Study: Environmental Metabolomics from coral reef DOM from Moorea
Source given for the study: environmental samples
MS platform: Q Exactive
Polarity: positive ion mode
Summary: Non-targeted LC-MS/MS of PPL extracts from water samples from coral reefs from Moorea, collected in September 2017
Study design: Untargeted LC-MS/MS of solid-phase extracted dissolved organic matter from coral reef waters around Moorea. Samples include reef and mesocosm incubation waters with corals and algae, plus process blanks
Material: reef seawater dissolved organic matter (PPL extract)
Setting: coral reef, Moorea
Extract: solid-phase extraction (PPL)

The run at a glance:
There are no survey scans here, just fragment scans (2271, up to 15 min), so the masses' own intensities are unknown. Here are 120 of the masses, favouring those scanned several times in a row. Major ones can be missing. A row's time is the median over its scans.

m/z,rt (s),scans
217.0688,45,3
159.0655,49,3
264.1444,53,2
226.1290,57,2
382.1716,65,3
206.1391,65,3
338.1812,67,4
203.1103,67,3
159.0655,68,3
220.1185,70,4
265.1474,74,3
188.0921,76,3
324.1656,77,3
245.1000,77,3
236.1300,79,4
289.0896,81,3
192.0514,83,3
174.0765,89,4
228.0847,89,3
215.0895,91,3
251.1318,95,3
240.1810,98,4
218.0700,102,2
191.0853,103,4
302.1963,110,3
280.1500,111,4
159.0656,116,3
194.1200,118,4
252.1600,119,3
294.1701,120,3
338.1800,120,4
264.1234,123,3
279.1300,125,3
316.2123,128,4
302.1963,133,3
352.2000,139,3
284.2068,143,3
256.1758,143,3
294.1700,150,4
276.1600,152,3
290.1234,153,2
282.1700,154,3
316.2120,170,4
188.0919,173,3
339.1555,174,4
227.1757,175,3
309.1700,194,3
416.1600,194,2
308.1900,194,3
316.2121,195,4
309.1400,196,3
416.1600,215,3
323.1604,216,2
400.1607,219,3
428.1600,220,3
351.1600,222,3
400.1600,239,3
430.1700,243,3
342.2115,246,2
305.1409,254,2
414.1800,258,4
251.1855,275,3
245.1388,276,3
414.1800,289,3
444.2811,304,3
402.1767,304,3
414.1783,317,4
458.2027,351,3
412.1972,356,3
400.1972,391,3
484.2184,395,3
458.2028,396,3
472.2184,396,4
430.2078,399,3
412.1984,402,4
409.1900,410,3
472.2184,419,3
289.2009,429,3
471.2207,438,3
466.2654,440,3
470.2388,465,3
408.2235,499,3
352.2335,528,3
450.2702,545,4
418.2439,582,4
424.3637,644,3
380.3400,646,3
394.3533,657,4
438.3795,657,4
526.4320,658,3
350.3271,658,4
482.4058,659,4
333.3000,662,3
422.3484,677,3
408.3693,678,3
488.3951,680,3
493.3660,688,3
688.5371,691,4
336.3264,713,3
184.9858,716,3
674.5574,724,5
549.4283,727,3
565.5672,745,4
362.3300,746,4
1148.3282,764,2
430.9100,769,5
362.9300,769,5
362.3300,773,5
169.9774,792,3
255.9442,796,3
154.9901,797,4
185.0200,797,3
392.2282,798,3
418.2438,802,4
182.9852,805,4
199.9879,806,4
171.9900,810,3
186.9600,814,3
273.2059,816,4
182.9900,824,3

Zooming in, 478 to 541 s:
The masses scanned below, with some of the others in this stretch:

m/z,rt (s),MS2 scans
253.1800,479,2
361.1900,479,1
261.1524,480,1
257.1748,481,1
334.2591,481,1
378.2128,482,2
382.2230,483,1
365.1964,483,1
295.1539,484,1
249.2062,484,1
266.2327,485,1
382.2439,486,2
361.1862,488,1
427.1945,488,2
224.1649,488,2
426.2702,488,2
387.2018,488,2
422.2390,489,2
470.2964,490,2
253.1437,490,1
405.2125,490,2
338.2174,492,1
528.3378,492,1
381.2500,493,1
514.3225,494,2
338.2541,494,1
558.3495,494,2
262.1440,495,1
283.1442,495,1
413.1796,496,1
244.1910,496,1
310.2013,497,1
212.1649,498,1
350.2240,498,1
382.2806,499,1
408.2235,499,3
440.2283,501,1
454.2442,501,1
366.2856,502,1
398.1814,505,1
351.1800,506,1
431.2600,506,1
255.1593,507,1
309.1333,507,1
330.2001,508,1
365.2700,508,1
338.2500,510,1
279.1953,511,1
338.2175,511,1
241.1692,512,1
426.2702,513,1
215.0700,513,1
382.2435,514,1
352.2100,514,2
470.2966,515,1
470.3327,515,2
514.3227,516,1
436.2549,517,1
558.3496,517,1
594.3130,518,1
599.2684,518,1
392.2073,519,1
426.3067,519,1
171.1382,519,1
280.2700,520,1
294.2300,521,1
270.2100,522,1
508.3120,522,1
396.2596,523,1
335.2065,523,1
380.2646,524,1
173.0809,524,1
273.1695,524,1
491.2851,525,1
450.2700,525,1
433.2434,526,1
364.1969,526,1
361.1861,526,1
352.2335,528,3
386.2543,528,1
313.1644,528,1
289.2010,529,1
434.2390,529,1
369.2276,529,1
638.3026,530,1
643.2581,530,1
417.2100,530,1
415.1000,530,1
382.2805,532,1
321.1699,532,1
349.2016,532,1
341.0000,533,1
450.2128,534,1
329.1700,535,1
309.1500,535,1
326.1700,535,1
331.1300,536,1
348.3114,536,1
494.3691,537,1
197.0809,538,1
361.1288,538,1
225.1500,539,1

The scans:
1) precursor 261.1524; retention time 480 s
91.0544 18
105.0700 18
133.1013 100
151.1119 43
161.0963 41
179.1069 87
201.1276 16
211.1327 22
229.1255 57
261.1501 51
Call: Ranked ion formulas (unconfirmed): C13H25O3S+, score 0.88. Assuming C13H25O3S+: fragment formulas: 229.1255 C12H21O2S+, 211.1327 C12H19O3+, 179.1069 C11H15O2+, 161.0963 C11H13O+, 151.1119 C10H15O+, 133.1013 C10H13+. Losses from the precursor: CH4O to 229.1255.

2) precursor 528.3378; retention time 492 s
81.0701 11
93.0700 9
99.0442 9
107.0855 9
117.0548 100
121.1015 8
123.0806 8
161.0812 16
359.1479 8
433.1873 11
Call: Ranked ion formulas (unconfirmed): C24H50NO11+, score 0.56. If right, neutral C24H46O11, [M+NH4]+. Low-mass fragments fit 161.0812 C7H13O4+, 117.0548 C5H9O3+, 107.0855 C8H11+, 93.0700 C7H9+, 81.0701 C6H9+.

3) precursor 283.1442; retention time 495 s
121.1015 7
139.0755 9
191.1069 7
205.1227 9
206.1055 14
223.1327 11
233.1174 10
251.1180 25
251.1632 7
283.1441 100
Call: Losses from the precursor: CH4O to 251.1180. Low-mass fragments fit 139.0755 C8H11O2+, 121.1015 C9H13+.

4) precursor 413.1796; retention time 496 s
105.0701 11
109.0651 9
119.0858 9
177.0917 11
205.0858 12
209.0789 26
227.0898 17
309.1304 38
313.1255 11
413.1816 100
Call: Low-mass fragments fit 119.0858 C9H11+, 109.0651 C7H9O+, 105.0701 C8H9+.

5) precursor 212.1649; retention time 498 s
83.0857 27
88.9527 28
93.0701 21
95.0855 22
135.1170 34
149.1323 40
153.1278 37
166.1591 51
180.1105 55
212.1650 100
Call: The ion is C12H22NO2+. This scan alone may not settle the call. (p = 0.98)

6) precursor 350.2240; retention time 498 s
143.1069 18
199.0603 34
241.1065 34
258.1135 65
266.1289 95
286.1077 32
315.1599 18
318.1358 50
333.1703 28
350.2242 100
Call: Low-mass fragments fit 143.1069 C8H15O2+.

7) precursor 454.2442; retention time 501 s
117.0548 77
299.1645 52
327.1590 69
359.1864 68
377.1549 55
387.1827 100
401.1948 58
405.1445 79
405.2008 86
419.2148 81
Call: Likely formula C23H32O8 ([M+NH4]+, ion C23H36NO8+).

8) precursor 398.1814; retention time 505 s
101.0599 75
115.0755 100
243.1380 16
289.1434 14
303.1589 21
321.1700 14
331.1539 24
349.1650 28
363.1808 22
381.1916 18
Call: Fragment formulas: 321.1700 C18H25O5+, 303.1589 C18H23O4+, 289.1434 C17H21O4+, 243.1380 C16H19O2+, 115.0755 C6H11O2+, 101.0599 C5H9O2+. Likely formula C19H24O8 ([M+NH4]+, ion C19H28NO8+). (p = 0.81)

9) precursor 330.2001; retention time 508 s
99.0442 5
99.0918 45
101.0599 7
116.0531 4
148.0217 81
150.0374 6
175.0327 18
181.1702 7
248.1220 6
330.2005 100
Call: Best ion formula, uncertain: C19H28N3S+. (p = 0.53)

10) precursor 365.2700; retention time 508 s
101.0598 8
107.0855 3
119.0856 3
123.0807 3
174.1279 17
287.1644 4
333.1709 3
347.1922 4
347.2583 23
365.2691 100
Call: Best ion formula, uncertain: C22H37O4+. (p = 0.66).
Ranked candidates: 0.09 misoprostol, CCCCC(C)(O)CC=CC1C(O)CC(=O)C1CCCCCCC(=O)OC as [M+H-H2O]+; 0.03 CCCCC(C)(O)CC=CC1C=CC(=O)C1CCCCCCC(=O)OC as [M+H]+; 0.88 none of these

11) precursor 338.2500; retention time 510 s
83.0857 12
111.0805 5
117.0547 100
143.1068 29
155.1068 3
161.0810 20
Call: Low-mass fragments fit 117.0547 C5H9O3+, 111.0805 C7H11O+, 83.0857 C6H11+.

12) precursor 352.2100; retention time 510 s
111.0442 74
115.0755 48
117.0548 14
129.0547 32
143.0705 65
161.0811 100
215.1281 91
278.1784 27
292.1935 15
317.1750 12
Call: Ranked ion formulas (unconfirmed): C17H31NNaO5+, score 0.10. Low-mass fragments fit 161.0811 C7H13O4+, 143.0705 C7H11O3+, 129.0547 C6H9O3+, 115.0755 C6H11O2+, 111.0442 C6H7O2+.

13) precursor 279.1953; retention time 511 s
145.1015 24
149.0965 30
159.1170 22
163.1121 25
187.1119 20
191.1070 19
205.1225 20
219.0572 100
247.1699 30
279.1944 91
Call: The ion is C17H27O3+. (p = 0.99)

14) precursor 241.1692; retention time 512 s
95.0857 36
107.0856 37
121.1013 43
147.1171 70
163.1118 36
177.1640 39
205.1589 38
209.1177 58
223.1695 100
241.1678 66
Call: Low-mass fragments fit 147.1171 C11H15+, 121.1013 C9H13+, 107.0856 C8H11+, 95.0857 C7H11+.

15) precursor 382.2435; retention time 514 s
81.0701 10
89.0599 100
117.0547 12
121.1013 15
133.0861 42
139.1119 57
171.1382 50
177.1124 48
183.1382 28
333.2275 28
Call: Likely formula C17H32O8 ([M+NH4]+, ion C17H36NO8+). (p = 0.85) Class: Carboxylic acids and derivatives. This scan alone may not settle the call.

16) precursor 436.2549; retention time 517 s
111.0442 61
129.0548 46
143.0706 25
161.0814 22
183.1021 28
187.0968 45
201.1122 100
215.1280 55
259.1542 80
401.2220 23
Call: [M+NH4]+ of C20H34O9; probably (AA-BD)2 linear, O=C(O)CCCCC(=O)OCCCCOC(=O)CCCCC(=O)OCCCCO or a near isomer. (p = 0.77)

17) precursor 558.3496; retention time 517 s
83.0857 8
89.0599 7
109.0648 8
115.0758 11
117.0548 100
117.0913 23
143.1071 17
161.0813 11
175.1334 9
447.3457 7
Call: Best ion formula, uncertain: C25H52NO12+. The call may need more than this one scan. (p = 0.60)

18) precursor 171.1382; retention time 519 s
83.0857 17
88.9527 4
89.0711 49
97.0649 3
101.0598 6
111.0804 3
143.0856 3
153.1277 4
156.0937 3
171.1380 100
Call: Assigned ions: 153.1277 C10H17O+, 111.0804 C7H11O+, 101.0598 C5H9O2+, 97.0649 C6H9O+, 83.0857 C6H11+. Likely formula C10H18O2 ([M+H]+, ion C10H19O2+).

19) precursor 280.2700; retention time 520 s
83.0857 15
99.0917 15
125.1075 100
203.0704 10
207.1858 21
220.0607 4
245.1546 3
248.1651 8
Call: No confident match or formula.

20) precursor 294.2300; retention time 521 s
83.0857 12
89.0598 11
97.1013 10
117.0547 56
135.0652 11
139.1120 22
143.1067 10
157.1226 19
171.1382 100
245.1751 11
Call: Low-mass fragments fit 89.0598 C4H9O2+, 83.0857 C6H11+.

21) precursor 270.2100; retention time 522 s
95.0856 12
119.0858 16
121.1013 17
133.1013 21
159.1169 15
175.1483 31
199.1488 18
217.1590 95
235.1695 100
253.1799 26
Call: No confident match or formula.

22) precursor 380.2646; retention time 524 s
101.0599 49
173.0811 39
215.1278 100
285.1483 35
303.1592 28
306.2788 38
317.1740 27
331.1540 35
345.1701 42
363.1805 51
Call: The ion is C18H38NO7+. This scan alone may not settle the call. Much of the strong signal is not assigned to this ion.

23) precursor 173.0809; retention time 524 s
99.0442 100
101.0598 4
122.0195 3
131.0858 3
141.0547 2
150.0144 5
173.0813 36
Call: Best ion formula, uncertain: C8H13O4+. (p = 0.54)

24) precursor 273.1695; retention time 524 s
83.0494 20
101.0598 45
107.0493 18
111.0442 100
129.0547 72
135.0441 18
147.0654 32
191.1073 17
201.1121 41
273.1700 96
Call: Assigned product ions: 201.1121 C10H17O4+, 147.0654 C6H11O4+, 129.0547 C6H9O3+, 111.0442 C6H7O2+, 101.0598 C5H9O2+, 83.0494 C5H7O+. Best ion formula, uncertain: C14H25O5+. (p = 0.84)

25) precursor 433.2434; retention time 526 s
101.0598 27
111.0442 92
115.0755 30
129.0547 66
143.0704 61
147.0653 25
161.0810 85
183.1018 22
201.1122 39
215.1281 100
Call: Likely formula C21H36O9 ([M+H]+, ion C21H37O9+). (p = 0.75)

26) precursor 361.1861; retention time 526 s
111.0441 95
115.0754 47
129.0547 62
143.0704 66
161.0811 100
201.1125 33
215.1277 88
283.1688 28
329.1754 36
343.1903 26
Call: Likely formula C17H28O8 ([M+H]+, ion C17H29O8+). (p = 0.89)

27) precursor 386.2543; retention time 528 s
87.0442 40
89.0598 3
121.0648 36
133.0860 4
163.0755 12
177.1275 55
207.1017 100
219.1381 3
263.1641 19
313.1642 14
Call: [M+NH4]+ of C20H32O6, probably Cc1cc(CCC(=O)OCCOCCOCCO)cc(C(C)(C)C)c1O. (p = 0.80).
Ranked candidates for C20H32O6 [M+NH4]+: 0.80 Cc1cc(CCC(=O)OCCOCCOCCO)cc(C(C)(C)C)c1O; 0.20 none of these

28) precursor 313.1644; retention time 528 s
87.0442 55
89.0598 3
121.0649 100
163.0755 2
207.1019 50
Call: Fragments: 207.1019 C12H15O3+, 121.0649 C8H9O+, 87.0442 C4H7O2+. Likely formula C16H24O6 ([M+H]+, ion C16H25O6+). (p = 0.85).
Ranked candidates for C16H24O6 [M+H]+: 0.16 COc1ccc(CCC(=O)OCCOCCOCCO)cc1 (in silico); 0.84 none of these

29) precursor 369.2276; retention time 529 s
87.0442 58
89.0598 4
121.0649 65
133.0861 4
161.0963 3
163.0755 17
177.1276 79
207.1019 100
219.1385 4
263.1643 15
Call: Appears at about the same time as scan 27, and together they fit one molecule, C20H32O6, as [M+NH4]+ there and [M+H]+ here. [M+H]+ of C20H32O6, probably Cc1cc(CCC(=O)OCCOCCOCCO)cc(C(C)(C)C)c1O. (p = 0.72). Class: Benzene and substituted derivatives.
Ranked candidates for C20H32O6 [M+H]+: 0.72 Cc1cc(CCC(=O)OCCOCCOCCO)cc(C(C)(C)C)c1O; 0.28 none of these

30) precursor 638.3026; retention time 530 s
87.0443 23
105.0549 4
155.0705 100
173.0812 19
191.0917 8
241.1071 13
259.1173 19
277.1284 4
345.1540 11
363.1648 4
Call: Assigned ions: 155.0705 C8H11O3+, 87.0443 C4H7O2+. [M+NH4]+ of C28H44O15, probably CC(O)CC(=O)OC(C)CC(=O)OC(C)CC(=O)OC(C)CC(=O)OC(C)CC(=O)OC(C)CC(=O)OC(C)CC(=O)O. (p = 0.75). Class: Carboxylic acids and derivatives.
Ranked candidates for C28H44O15 [M+NH4]+: 0.75 CC(O)CC(=O)OC(C)CC(=O)OC(C)CC(=O)OC(C)CC(=O)OC(C)CC(=O)OC(C)CC(=O)OC(C)CC(=O)O; 0.25 none of these

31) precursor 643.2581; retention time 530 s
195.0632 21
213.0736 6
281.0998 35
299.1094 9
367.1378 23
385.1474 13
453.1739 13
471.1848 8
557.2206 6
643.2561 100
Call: Comes out with scan 30, and the two masses fit one molecule, C28H44O15, as [M+NH4]+ there and [M+Na]+ here. [M+Na]+ of C28H44O15, probably CC(O)CC(=O)OC(C)CC(=O)OC(C)CC(=O)OC(C)CC(=O)OC(C)CC(=O)OC(C)CC(=O)OC(C)CC(=O)O. (p = 0.78). Class: Carboxylic acids and derivatives.
Ranked candidates for C28H44O15 [M+Na]+: 0.78 CC(O)CC(=O)OC(C)CC(=O)OC(C)CC(=O)OC(C)CC(=O)OC(C)CC(=O)OC(C)CC(=O)OC(C)CC(=O)O; 0.22 none of these

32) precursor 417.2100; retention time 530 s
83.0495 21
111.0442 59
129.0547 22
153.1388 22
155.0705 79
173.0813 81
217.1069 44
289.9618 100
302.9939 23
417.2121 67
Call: Low-mass fragments fit 173.0813 C8H13O4+, 155.0705 C8H11O3+, 153.1388 C9H17N2+, 129.0547 C6H9O3+, 111.0442 C6H7O2+.

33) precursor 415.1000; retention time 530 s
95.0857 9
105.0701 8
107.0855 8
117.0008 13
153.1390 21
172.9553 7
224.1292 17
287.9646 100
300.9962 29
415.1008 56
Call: Low-mass fragments fit 153.1390 C9H17N2+, 107.0855 C8H11+, 105.0701 C8H9+, 95.0857 C7H11+.

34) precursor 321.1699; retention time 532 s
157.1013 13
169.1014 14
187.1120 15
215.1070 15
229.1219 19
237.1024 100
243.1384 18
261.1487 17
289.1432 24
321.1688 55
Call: The ion is C18H25O5+. (p = 0.97)

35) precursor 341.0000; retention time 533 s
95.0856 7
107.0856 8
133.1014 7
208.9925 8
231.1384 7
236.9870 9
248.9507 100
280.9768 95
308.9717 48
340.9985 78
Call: Low-mass fragments fit 133.1014 C10H13+, 107.0856 C8H11+, 95.0856 C7H11+.

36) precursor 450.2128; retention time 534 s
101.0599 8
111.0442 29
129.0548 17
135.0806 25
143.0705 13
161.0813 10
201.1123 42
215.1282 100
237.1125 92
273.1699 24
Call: Tentatively CC(C)(c1ccc(OCC(O)COC=O)cc1)c1ccc(OCC(O)COC=O)cc1 or a related isomer (C23H28O8, [M+NH4]+). (p = 0.50).
Ranked candidates for C23H28O8 [M+NH4]+: 0.16 CC(C)(c1ccc(OCC(O)COC=O)cc1)c1ccc(OCC(O)COC=O)cc1; 0.84 none of these

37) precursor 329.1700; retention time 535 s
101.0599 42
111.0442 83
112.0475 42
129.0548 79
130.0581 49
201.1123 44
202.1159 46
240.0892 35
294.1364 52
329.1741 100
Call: Low-mass fragments fit 129.0548 C6H9O3+, 111.0442 C6H7O2+, 101.0599 C5H9O2+.

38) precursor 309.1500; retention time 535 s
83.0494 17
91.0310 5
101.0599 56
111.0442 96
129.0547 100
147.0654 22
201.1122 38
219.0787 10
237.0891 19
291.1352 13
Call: Low-mass fragments fit 147.0654 C6H11O4+, 129.0547 C6H9O3+, 111.0442 C6H7O2+, 101.0599 C5H9O2+, 83.0494 C5H7O+.

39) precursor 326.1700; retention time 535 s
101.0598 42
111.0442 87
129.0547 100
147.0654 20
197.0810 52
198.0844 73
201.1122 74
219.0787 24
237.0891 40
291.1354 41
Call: Low-mass fragments fit 147.0654 C6H11O4+, 129.0547 C6H9O3+, 111.0442 C6H7O2+, 101.0598 C5H9O2+.

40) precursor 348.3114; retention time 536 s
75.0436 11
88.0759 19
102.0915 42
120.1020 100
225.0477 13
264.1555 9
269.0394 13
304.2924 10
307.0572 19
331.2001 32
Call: Peaks explained: 120.1020 C5H14NO2+, 102.0915 C5H12NO+. Best ion formula, uncertain: C19H42NO4+. (p = 0.57)

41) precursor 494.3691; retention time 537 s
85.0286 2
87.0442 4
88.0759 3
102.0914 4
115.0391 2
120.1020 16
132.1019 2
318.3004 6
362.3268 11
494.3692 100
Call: Ranked ion formulas (unconfirmed): C25H52NO8+, score 0.81. Assuming C25H52NO8+: peaks explained: 362.3268 C20H44NO4+, 318.3004 C18H40NO3+, 87.0442 C4H7O2+. Losses from the precursor: C5H8O4 to 362.3268.

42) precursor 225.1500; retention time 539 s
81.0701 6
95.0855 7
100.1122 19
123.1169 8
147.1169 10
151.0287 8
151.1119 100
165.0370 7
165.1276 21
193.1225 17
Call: Low-mass fragments fit 165.1276 C11H17O+, 151.1119 C10H15O+, 147.1169 C11H15+, 123.1169 C9H15+, 95.0855 C7H11+.

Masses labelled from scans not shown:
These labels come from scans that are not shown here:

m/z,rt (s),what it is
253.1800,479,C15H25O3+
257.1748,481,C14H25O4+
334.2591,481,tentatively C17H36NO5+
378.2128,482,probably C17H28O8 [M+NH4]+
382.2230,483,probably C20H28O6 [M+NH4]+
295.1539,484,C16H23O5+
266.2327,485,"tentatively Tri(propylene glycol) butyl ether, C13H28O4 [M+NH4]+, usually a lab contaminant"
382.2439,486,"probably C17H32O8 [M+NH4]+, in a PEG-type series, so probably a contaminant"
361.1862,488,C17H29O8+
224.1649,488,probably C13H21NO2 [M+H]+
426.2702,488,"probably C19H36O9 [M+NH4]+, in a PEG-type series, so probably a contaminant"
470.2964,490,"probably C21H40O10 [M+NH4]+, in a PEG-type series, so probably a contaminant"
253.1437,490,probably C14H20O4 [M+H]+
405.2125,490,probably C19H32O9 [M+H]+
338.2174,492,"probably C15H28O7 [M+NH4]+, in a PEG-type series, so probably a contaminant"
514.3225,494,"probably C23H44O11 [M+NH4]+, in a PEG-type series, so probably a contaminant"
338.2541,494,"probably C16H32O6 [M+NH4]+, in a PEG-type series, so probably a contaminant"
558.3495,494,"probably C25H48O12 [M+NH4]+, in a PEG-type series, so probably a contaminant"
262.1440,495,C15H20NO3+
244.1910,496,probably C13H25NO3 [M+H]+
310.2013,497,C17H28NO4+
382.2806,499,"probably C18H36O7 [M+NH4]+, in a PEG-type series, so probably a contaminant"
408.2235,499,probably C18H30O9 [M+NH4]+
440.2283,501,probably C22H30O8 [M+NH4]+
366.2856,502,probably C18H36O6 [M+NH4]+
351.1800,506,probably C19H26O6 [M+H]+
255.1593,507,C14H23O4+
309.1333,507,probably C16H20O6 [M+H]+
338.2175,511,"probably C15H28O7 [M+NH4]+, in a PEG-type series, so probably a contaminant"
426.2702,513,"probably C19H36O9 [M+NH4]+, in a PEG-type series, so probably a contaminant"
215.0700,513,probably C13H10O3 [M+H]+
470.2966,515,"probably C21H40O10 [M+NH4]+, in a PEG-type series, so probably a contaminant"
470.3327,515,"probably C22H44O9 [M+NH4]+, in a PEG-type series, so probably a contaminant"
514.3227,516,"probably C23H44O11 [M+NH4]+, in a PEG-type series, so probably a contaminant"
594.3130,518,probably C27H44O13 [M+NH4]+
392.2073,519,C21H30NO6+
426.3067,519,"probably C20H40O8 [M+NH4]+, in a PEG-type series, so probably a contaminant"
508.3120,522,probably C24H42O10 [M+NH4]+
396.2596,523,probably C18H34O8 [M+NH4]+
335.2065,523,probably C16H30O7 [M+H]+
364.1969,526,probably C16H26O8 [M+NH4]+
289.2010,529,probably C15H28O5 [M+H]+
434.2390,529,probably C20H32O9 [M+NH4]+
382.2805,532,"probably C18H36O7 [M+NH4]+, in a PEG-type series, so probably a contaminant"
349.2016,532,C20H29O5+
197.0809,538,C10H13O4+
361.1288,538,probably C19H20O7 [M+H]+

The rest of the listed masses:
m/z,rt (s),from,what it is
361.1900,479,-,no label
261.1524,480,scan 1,no label
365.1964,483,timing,probably [M+H]+ of the molecule that gives 382.2230 (C20H28O6)
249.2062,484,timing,"probably [M+H]+ of the molecule that gives 266.2327 (tentatively Tri(propylene glycol) butyl ether), usually a lab contaminant"
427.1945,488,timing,probably [M+Na]+ of the molecule that gives 405.2125 (C19H32O9)
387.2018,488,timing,probably [M+H-H2O]+ of the molecule that gives 405.2125 (C19H32O9)
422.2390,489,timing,probably [M+NH4]+ of the molecule that gives 405.2125 (C19H32O9)
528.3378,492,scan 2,no label
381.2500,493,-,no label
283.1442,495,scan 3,no label
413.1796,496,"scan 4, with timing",probably [M+Na]+ of the molecule that gives 408.2235 (C18H30O9)
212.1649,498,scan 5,probably C12H22NO2+
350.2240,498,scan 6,no label
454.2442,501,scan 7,probably C23H32O8 [M+NH4]+
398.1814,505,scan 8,probably C19H24O8 [M+NH4]+
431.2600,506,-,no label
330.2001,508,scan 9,tentatively C19H28N3S+
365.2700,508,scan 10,tentatively C22H37O4+
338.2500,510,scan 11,no label
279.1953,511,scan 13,C17H27O3+
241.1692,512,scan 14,no label
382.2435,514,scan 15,"probably C17H32O8 [M+NH4]+, in a PEG-type series, so probably a contaminant"
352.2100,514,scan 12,no label
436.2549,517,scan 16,"likely (AA-BD)2 linear or an isomer, C20H34O9 [M+NH4]+, usually a lab contaminant"
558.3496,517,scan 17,"tentatively C25H52NO12+, in a PEG-type series, so probably a contaminant"
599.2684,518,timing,probably [M+Na]+ of the molecule that gives 594.3130 (C27H44O13)
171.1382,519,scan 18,probably C10H18O2 [M+H]+
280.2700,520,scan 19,no label
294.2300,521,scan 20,no label
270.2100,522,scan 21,no label
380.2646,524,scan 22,probably C18H38NO7+ (the spectrum may be mixed)
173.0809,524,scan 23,tentatively C8H13O4+
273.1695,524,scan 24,tentatively C14H25O5+
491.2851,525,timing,probably [M+H]+ of the molecule that gives 508.3120 (C24H42O10)
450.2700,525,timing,probably [M+NH4]+ of the molecule that gives 433.2434 (C21H36O9)
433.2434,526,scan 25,probably C21H36O9 [M+H]+
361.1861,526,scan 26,probably C17H28O8 [M+H]+
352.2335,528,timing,probably [M+NH4]+ of the molecule that gives 335.2065 (C16H30O7)
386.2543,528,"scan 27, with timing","probably [M+NH4]+ of the molecule that gives 369.2276 (likely Cc1cc(CCC(=O)OCCOCCOCCO)cc(C(C)(C)C)c1O), usually a lab contaminant"
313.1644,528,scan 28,probably C16H24O6 [M+H]+
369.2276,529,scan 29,"likely Cc1cc(CCC(=O)OCCOCCOCCO)cc(C(C)(C)C)c1O, C20H32O6 [M+H]+, usually a lab contaminant"
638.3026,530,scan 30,"likely CC(O)CC(=O)OC(C)CC(=O)OC(C)CC(=O)OC(C)CC(=O)OC(C)CC(=O)OC(C)CC(=O)OC(C)CC(=O)O, C28H44O15 [M+NH4]+, usually a lab contaminant"
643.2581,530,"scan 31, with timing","probably [M+Na]+ of the molecule that gives 638.3026 (C28H44O15), usually a lab contaminant"
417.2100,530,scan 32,no label
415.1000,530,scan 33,no label
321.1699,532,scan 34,C18H25O5+
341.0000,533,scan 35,no label
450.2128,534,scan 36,"tentatively CC(C)(c1ccc(OCC(O)COC=O)cc1)c1ccc(OCC(O)COC=O)cc1 or an isomer, C23H28O8 [M+NH4]+"
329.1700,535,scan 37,no label
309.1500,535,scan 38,no label
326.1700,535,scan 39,no label
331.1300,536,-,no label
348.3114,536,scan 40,tentatively C19H42NO4+
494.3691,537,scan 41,no label
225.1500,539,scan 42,no label

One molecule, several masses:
- At 483 s, 2 masses probably come from one molecule, C20H28O6: 382.2230 [M+NH4]+ and 365.1964 [M+H]+.
- At 485 s, 2 masses probably come from one molecule, tentatively Tri(propylene glycol) butyl ether (C13H28O4), usually a lab contaminant: 266.2327 [M+NH4]+ and 249.2062 [M+H]+.
- At 490 s, 4 masses probably come from one molecule, C19H32O9: 405.2125 [M+H]+, 427.1945 [M+Na]+, 422.2390 [M+NH4]+ and 387.2018 [M+H-H2O]+.
- At 499 s, 2 masses probably come from one molecule, C18H30O9: 408.2235 [M+NH4]+ and 413.1796 [M+Na]+.
- At 518 s, 2 masses probably come from one molecule, C27H44O13: 594.3130 [M+NH4]+ and 599.2684 [M+Na]+.
- At 522 s, 2 masses probably come from one molecule, C24H42O10: 508.3120 [M+NH4]+ and 491.2851 [M+H]+.
- At 523 s, 2 masses probably come from one molecule, C16H30O7: 335.2065 [M+H]+ and 352.2335 [M+NH4]+.
- At 526 s, 2 masses probably come from one molecule, C21H36O9: 433.2434 [M+H]+ and 450.2700 [M+NH4]+.
- At 529 s, 2 masses probably come from one molecule, likely Cc1cc(CCC(=O)OCCOCCOCCO)cc(C(C)(C)C)c1O (C20H32O6), usually a lab contaminant: 369.2276 [M+H]+ and 386.2543 [M+NH4]+.
- At 530 s, 2 masses probably come from one molecule, likely CC(O)CC(=O)OC(C)CC(=O)OC(C)CC(=O)OC(C)CC(=O)OC(C)CC(=O)OC(C)CC(=O)OC(C)CC(=O)O (C28H44O15), usually a lab contaminant: 638.3026 [M+NH4]+ and 643.2581 [M+Na]+.